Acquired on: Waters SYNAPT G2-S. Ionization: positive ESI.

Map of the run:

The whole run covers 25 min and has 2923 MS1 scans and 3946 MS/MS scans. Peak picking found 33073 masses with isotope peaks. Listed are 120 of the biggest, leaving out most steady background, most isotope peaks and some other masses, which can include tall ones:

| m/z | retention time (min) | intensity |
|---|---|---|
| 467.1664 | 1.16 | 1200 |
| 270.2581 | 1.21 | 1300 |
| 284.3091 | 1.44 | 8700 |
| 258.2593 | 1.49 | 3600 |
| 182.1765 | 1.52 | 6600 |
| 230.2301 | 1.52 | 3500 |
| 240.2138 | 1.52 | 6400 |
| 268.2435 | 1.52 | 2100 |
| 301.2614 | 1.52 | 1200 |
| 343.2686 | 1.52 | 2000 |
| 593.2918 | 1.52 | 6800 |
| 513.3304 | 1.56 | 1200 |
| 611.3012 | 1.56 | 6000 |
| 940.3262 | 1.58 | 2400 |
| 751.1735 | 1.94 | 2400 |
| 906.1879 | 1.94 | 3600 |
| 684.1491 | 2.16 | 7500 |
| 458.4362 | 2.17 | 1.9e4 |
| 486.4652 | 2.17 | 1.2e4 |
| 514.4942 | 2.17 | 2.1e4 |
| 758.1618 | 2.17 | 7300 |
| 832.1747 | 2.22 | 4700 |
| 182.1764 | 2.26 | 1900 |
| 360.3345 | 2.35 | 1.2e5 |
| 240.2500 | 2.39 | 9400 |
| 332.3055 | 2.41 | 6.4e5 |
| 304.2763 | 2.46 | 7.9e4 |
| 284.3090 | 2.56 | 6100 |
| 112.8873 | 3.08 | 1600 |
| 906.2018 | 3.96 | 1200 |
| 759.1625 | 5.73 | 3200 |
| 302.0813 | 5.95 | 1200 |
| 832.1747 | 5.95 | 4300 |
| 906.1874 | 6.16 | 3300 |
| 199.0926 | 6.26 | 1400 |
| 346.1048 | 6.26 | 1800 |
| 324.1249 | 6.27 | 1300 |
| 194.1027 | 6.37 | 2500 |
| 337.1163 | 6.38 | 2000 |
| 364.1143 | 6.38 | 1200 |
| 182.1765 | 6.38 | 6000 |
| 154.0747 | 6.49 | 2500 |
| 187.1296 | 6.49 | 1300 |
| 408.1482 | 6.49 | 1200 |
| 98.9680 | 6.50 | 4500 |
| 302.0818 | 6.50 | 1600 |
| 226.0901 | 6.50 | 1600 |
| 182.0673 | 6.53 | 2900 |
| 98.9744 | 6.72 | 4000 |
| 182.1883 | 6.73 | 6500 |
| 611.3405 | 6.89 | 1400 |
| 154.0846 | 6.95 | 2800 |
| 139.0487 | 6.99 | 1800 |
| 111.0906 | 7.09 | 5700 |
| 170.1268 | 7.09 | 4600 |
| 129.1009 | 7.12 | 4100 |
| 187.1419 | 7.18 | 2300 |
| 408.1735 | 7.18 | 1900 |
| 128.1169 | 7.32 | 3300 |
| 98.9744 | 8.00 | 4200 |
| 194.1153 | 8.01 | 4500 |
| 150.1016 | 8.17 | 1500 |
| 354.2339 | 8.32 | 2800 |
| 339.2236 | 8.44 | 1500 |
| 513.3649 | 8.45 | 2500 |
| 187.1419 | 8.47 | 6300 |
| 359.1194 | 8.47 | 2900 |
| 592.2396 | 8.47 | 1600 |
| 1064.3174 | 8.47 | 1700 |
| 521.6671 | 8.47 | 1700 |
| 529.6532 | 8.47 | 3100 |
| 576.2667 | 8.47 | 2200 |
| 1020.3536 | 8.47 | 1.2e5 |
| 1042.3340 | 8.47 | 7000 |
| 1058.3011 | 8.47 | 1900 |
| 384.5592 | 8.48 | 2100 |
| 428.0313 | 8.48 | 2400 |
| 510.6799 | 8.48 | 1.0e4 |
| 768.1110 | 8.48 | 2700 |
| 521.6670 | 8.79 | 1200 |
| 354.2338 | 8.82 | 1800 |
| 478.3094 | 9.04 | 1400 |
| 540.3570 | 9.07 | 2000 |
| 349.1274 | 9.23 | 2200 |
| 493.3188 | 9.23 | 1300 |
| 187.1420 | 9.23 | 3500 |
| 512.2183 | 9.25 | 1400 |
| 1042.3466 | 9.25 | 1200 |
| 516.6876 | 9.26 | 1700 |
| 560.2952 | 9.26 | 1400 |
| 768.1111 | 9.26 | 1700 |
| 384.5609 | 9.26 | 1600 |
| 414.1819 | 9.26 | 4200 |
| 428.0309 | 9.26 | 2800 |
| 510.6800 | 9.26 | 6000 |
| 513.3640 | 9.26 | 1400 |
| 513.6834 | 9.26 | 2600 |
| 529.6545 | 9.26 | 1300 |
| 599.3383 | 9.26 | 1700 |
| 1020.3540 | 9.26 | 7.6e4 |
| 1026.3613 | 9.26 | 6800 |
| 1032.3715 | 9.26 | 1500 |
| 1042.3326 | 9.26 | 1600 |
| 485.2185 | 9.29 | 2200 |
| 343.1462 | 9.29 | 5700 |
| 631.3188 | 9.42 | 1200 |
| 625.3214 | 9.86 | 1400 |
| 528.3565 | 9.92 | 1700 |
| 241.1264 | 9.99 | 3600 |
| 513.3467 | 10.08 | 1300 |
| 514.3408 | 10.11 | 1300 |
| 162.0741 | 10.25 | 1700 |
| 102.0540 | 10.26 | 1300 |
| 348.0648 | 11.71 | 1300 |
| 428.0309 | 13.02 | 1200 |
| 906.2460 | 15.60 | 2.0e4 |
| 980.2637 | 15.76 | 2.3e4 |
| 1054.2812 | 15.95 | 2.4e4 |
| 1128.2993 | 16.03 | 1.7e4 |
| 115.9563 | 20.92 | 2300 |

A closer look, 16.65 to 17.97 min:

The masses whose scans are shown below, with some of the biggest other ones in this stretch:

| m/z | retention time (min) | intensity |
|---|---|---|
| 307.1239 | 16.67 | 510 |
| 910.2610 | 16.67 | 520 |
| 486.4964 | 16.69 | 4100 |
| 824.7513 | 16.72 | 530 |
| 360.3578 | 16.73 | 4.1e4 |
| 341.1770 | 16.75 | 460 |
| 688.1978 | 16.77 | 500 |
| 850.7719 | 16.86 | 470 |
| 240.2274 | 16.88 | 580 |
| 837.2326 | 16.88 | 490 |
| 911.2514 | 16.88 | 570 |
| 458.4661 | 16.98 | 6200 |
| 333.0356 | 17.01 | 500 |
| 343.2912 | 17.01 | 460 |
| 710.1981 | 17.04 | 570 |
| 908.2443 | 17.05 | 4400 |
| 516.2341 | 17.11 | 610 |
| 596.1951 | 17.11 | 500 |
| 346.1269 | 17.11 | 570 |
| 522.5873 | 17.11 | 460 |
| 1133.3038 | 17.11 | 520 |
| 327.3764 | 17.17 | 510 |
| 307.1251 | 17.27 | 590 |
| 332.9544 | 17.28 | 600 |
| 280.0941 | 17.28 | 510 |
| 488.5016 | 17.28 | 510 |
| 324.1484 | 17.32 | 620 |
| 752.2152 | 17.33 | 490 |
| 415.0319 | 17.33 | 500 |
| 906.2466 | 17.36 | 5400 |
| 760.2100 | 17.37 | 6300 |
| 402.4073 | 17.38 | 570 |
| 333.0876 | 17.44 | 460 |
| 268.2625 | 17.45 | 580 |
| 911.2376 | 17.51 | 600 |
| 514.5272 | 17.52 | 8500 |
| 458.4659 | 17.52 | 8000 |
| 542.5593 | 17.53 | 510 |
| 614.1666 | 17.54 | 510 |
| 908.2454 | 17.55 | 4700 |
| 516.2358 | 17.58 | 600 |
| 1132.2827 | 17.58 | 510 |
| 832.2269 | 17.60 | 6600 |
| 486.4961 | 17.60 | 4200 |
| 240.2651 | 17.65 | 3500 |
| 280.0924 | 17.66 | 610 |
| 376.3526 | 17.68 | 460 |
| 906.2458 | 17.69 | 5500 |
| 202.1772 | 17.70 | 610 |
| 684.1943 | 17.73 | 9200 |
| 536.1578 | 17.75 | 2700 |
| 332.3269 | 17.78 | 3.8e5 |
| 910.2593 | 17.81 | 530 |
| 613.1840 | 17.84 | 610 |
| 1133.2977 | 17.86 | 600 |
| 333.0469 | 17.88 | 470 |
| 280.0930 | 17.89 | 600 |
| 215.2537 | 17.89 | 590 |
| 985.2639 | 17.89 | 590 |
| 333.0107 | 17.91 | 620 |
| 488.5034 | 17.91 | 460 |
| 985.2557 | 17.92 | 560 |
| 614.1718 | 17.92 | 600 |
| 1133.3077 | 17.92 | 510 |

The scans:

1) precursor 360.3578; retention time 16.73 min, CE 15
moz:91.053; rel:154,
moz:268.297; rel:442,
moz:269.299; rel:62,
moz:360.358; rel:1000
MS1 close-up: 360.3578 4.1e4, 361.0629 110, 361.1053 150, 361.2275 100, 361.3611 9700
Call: Candidate ion formulas, none certain: C25H46N+, score 0.48. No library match.

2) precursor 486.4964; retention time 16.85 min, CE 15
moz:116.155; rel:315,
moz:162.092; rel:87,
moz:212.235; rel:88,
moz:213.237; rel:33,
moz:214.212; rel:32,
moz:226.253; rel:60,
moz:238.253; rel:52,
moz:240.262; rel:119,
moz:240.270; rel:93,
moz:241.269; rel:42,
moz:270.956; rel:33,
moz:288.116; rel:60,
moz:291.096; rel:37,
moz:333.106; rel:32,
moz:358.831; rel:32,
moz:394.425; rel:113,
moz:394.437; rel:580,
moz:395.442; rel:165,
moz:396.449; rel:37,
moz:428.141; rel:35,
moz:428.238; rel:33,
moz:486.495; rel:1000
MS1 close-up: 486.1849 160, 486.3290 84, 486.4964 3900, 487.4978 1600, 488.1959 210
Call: Ion formula probably C34H64N+. This scan alone may not settle the call.

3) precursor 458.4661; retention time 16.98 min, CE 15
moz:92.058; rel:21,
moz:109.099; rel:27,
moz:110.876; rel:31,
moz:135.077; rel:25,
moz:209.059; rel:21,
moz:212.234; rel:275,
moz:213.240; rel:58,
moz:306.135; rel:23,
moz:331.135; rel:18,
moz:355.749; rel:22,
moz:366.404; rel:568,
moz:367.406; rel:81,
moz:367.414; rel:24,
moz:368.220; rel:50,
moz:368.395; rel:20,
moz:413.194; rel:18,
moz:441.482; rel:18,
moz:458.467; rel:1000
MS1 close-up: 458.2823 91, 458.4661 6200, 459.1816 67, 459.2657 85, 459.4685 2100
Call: Ion formula probably C32H60N+. This scan alone may not settle the call.
Candidates for C32H60N [M]+, with the chance of each: 24% benzyl-didodecyl-methylazanium, CCCCCCCCCCCC[N+](C)(CCCCCCCCCCCC)Cc1ccccc1; 3% benzyl-dimethyl-tricosylazanium, CCCCCCCCCCCCCCCCCCCCCCC[N+](C)(C)Cc1ccccc1; 73% none of these
Peak assignments: 109.099 = C8H13+; 212.234 = C14H30N+; 366.404 = C25H52N+ (loss of C7H8); 458.467 = C32H60N+ (precursor)

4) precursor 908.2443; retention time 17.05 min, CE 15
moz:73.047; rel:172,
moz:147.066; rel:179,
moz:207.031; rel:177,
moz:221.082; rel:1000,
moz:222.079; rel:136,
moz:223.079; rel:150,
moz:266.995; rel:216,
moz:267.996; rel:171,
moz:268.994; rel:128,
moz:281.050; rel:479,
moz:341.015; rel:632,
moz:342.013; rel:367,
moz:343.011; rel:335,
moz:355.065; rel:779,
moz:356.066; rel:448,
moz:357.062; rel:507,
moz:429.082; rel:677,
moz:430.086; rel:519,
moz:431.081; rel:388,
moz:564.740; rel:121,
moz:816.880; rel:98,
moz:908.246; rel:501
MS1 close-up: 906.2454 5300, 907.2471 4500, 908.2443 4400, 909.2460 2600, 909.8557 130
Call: Reads as siloxane background ion.

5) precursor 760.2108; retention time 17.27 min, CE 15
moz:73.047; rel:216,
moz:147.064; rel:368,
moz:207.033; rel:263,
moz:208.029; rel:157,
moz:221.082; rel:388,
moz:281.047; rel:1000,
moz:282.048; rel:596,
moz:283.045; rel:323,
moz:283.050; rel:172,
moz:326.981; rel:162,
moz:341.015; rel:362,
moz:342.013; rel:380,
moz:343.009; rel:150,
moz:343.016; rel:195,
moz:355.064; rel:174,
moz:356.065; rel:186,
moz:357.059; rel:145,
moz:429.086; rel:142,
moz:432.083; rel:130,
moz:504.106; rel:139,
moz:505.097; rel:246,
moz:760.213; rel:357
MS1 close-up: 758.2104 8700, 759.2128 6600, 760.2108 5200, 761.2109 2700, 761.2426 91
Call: Reads as siloxane background ion. This scan alone may not settle the call.

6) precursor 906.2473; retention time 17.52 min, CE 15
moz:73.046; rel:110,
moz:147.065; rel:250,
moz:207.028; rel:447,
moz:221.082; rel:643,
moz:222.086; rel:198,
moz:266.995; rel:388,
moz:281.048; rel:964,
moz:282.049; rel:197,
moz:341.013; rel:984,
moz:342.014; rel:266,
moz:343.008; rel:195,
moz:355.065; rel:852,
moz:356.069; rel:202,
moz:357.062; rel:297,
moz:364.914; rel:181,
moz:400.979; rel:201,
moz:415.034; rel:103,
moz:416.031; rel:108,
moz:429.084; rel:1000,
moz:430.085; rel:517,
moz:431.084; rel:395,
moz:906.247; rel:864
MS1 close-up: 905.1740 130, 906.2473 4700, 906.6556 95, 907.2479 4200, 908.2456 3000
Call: Reads as siloxane background ion. This scan alone may not settle the call.

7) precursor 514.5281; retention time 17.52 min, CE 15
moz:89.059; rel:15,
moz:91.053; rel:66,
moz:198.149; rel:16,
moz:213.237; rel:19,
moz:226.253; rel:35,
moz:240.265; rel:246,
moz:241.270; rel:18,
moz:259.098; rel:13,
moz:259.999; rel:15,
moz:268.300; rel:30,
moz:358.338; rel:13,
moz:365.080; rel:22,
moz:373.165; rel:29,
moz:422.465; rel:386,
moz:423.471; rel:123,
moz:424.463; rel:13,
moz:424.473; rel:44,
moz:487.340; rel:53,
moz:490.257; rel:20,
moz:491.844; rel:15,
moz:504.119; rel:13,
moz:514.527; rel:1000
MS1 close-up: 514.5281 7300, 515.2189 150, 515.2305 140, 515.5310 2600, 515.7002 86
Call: Tentatively benzyl-methyl-di(tetradecyl)azanium, CCCCCCCCCCCCCC[N+](C)(CCCCCCCCCCCCCC)Cc1ccccc1 or a related isomer (C36H68N, [M]+). Class: Benzene and substituted derivatives. This scan alone may not settle the call.
Candidates for C36H68N [M]+, with the chance of each: 30% benzyl-methyl-di(tetradecyl)azanium, CCCCCCCCCCCCCC[N+](C)(CCCCCCCCCCCCCC)Cc1ccccc1; 4% CCCCCCCCCCCCCCC[N+](C)(CCCCCCCCCCCCC)Cc1ccccc1 (in silico); 66% none of these
Peak assignments: 91.053 = C7H7+; 226.253 = C15H32N+; 240.265 = C16H34N+; 268.300 = C18H38N+; 422.465 = C29H60N+ (loss of C7H8); 514.527 = C36H68N+ (precursor)

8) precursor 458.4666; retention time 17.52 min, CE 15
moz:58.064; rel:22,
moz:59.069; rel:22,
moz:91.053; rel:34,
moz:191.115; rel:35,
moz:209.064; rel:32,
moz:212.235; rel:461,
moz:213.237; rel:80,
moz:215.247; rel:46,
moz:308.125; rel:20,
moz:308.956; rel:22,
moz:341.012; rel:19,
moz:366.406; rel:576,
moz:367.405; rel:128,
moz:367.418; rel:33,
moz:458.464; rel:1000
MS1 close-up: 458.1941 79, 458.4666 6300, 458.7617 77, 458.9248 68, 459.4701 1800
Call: Precursor loses C3H9NO2 to 367.405. Candidate ion formulas, none certain: C32H60N+, score 0.23. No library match.

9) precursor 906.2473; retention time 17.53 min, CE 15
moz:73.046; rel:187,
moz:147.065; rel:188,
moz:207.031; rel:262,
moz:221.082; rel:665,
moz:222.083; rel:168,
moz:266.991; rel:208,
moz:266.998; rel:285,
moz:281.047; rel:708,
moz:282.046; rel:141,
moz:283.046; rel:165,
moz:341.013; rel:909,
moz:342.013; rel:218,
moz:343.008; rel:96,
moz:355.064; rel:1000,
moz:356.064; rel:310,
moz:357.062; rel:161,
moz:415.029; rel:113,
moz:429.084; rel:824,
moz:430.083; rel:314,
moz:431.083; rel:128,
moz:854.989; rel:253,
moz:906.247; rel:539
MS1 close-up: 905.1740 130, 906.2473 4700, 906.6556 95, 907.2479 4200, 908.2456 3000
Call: Reads as siloxane background ion. This scan alone may not settle the call.

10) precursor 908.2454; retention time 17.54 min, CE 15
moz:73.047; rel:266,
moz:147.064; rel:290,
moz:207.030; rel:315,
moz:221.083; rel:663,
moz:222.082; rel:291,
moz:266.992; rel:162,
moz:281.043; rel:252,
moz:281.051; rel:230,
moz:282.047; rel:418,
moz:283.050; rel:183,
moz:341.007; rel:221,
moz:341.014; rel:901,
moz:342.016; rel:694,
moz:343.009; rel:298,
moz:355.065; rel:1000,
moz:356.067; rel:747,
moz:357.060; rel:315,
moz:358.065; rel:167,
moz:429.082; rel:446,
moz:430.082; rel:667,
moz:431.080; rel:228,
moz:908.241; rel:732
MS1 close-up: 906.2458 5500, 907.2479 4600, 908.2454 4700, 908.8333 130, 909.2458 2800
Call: Reads as siloxane background ion.

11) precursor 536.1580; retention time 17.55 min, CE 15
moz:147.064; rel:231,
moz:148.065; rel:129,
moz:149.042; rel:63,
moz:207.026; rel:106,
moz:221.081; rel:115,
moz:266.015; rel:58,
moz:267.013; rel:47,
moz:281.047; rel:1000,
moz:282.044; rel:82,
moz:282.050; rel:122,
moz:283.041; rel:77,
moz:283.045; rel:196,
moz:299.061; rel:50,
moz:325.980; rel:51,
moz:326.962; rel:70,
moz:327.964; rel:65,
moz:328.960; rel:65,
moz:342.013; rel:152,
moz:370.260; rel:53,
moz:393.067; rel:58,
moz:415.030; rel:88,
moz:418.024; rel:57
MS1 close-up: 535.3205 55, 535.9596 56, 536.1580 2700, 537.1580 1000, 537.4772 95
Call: Reads as siloxane background ion. This scan alone may not settle the call.

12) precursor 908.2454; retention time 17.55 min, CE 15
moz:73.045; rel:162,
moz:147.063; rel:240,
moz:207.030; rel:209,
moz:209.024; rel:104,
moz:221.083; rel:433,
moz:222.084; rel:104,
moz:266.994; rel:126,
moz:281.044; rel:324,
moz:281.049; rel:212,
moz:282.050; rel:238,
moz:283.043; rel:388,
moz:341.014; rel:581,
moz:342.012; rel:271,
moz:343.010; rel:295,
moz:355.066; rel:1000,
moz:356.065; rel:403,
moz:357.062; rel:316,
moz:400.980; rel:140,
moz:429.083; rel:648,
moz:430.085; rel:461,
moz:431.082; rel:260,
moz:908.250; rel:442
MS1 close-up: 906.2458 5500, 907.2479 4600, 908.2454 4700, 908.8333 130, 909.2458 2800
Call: Reads as siloxane background ion.

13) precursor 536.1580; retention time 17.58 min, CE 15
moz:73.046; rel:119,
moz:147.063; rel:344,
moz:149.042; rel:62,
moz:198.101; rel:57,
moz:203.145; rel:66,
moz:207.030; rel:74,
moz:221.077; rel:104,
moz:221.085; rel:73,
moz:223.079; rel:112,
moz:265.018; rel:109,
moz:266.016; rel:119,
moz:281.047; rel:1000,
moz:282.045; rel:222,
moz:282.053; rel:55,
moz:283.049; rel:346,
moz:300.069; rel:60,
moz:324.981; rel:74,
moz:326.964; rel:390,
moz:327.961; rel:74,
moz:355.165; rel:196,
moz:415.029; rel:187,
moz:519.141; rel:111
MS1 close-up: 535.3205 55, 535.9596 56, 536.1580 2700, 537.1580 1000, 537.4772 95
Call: Reads as siloxane background ion. This scan alone may not settle the call.

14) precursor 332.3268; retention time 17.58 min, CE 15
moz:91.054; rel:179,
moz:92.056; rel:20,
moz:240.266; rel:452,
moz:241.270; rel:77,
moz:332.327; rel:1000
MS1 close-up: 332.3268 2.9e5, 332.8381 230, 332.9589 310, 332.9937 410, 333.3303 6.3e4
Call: Benzyl-dimethyl-tetradecylammonium, CCCCCCCCCCCCCC[N+](C)(C)Cc1ccccc1 or a close isomer (C23H42N, [M]+). Class: Benzene and substituted derivatives. This scan alone may not settle the call.
Peak assignments: 91.054 = C7H7+; 240.266 = C16H34N+ (loss of C7H8); 332.327 = C23H42N+ (precursor)

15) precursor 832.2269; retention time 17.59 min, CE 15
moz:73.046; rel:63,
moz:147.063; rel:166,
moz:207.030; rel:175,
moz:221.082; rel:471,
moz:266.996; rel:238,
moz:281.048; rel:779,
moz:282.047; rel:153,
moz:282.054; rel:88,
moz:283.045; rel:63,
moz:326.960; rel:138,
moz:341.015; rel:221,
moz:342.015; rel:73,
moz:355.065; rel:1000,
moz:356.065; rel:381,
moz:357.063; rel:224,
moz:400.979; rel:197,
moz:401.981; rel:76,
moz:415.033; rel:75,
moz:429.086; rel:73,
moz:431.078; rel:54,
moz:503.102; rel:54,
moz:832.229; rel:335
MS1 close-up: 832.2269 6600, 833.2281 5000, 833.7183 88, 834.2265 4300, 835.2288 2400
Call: Reads as siloxane background ion.

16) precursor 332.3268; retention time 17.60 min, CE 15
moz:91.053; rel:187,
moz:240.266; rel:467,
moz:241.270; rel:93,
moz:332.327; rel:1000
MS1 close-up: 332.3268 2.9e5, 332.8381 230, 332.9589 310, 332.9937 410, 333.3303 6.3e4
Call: Likely Benzyl-dimethyl-tetradecylammonium, CCCCCCCCCCCCCC[N+](C)(C)Cc1ccccc1 or a close isomer (C23H42N, [M]+). Class: Benzene and substituted derivatives. This scan alone may not settle the call.
Peak assignments: 91.053 = C7H7+; 240.266 = C16H34N+ (loss of C7H8); 332.327 = C23H42N+ (precursor)

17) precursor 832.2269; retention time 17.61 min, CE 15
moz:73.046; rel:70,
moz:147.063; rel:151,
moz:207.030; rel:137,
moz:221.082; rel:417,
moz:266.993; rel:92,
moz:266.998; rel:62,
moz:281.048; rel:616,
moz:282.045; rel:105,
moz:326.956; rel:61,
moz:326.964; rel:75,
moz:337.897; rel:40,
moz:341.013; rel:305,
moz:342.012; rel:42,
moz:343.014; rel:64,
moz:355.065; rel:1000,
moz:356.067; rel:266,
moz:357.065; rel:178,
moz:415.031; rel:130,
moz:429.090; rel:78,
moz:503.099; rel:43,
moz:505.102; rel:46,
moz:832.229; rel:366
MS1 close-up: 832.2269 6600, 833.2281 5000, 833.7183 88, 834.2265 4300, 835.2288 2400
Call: Reads as siloxane background ion.

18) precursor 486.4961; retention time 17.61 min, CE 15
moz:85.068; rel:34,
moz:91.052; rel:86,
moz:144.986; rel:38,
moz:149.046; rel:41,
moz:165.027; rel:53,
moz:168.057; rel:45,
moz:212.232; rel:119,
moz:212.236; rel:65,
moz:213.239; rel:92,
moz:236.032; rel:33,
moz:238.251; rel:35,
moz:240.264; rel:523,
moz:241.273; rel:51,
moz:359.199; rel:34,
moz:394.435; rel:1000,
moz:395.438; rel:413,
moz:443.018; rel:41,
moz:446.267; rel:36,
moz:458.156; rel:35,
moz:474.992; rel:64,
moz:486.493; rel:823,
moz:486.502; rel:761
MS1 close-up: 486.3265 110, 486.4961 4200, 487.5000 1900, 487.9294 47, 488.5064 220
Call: Ion formula probably C34H64N+. This scan alone may not settle the call.

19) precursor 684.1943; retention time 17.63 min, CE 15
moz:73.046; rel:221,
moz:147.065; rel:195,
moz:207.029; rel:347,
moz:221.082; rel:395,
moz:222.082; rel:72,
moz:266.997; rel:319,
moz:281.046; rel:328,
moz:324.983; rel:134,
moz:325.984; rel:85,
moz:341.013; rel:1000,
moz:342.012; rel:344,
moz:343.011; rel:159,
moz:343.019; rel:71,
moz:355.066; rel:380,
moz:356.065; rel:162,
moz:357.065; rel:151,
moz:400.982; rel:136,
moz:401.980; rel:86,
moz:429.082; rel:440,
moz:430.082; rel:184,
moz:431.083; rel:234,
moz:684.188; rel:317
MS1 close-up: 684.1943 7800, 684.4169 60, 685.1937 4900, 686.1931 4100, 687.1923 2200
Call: Reads as siloxane background ion.

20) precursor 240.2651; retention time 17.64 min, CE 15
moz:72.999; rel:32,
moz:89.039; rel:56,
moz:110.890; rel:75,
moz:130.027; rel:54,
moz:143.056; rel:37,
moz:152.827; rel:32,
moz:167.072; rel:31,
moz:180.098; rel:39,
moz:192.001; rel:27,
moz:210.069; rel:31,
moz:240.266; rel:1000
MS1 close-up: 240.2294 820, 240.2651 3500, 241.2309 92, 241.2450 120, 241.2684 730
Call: Ion formula probably C16H34N+. Possibly formed in the source.

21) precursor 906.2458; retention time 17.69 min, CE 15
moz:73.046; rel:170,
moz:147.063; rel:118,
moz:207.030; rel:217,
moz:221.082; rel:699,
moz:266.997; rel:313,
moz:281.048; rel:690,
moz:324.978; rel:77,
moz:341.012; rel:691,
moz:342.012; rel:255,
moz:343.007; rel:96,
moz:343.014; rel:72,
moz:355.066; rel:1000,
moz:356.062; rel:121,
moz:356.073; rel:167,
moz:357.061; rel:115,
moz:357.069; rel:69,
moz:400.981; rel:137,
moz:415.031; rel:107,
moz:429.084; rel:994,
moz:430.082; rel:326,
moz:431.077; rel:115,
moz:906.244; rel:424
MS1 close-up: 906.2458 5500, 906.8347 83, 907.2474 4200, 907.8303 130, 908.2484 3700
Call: Reads as siloxane background ion. This scan alone may not settle the call.

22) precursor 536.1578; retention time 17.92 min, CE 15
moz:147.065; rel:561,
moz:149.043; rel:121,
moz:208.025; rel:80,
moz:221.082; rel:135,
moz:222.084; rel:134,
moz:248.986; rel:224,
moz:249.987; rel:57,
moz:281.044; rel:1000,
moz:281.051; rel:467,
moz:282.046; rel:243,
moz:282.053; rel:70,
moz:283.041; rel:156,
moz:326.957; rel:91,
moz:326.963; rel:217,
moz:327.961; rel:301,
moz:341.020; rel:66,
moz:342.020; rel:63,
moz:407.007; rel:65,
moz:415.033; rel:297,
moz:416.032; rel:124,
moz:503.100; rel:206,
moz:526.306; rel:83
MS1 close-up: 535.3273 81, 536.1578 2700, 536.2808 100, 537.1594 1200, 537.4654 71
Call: Reads as siloxane background ion. This scan alone may not settle the call.

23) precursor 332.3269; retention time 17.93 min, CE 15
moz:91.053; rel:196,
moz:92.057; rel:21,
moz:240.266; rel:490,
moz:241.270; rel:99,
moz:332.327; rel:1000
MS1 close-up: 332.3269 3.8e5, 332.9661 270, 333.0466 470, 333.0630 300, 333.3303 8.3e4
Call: Likely Benzyl-dimethyl-tetradecylammonium, CCCCCCCCCCCCCC[N+](C)(C)Cc1ccccc1 or a close isomer (C23H42N, [M]+). This scan alone may not settle the call.
Peak assignments: 91.053 = C7H7+; 240.266 = C16H34N+ (loss of C7H8); 332.327 = C23H42N+ (precursor)

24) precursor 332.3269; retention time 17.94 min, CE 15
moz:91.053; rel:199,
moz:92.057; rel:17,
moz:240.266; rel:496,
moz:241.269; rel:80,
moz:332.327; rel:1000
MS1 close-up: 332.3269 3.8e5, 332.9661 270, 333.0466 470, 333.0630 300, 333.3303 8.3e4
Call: Benzyl-dimethyl-tetradecylammonium, CCCCCCCCCCCCCC[N+](C)(C)Cc1ccccc1 or a close isomer (C23H42N, [M]+). Class: Benzene and substituted derivatives. This scan alone may not settle the call.
Peak assignments: 91.053 = C7H7+; 240.266 = C16H34N+ (loss of C7H8); 332.327 = C23H42N+ (precursor)

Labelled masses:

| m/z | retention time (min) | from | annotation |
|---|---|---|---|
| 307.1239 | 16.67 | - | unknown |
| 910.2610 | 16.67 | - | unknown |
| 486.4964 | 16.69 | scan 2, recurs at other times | tentatively C34H64N+ (perhaps background, or a peak's tail) |
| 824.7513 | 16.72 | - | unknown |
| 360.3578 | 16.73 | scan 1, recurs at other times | unknown (perhaps background, or a peak's tail) |
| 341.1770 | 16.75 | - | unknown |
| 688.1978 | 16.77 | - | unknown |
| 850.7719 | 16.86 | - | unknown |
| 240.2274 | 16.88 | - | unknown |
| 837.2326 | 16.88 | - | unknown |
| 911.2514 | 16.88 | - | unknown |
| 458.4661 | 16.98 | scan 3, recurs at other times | tentatively C32H60N+ (perhaps background, or a peak's tail) |
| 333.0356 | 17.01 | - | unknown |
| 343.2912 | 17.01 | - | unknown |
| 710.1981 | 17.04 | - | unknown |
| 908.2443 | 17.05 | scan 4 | probably a siloxane background ion |
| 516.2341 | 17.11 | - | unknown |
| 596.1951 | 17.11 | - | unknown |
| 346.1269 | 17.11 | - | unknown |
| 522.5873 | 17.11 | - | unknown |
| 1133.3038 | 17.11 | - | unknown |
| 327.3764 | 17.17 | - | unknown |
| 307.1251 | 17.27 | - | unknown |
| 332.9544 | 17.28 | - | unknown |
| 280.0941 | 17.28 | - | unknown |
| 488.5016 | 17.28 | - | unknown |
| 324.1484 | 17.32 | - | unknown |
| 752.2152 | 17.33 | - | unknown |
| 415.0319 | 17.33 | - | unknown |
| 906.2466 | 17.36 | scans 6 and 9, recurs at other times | probably a siloxane background ion (perhaps background, or a peak's tail) |
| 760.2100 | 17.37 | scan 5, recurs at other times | probably a siloxane background ion (perhaps background, or a peak's tail) |
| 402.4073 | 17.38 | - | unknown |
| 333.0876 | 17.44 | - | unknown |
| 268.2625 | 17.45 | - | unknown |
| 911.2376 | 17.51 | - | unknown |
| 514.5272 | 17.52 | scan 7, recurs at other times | tentatively benzyl-methyl-di(tetradecyl)azanium or an isomer, C36H68N [M]+, usually a lab contaminant (perhaps background, or a peak's tail) |
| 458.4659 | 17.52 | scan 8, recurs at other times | unknown (perhaps background, or a peak's tail) |
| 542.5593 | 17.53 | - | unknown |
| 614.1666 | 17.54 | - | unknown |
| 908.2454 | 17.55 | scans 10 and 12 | probably a siloxane background ion |
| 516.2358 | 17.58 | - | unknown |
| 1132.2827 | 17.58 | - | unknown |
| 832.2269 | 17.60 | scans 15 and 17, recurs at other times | probably a siloxane background ion (perhaps background, or a peak's tail) |
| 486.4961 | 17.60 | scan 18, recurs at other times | tentatively C34H64N+ (perhaps background, or a peak's tail) |
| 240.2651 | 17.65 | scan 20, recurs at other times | tentatively C16H34N+ (perhaps background, or a peak's tail) |
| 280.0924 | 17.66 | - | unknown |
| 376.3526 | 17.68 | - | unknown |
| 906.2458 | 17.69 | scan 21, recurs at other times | probably a siloxane background ion (perhaps background, or a peak's tail) |
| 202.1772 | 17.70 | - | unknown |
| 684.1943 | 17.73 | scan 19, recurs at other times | probably a siloxane background ion (perhaps background, or a peak's tail) |
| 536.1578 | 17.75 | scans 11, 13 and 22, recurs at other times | probably a siloxane background ion (perhaps background, or a peak's tail) |
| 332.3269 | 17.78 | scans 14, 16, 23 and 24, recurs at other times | likely Benzyl-dimethyl-tetradecylammonium or an isomer, C23H42N [M]+, usually a lab contaminant (perhaps background, or a peak's tail) |
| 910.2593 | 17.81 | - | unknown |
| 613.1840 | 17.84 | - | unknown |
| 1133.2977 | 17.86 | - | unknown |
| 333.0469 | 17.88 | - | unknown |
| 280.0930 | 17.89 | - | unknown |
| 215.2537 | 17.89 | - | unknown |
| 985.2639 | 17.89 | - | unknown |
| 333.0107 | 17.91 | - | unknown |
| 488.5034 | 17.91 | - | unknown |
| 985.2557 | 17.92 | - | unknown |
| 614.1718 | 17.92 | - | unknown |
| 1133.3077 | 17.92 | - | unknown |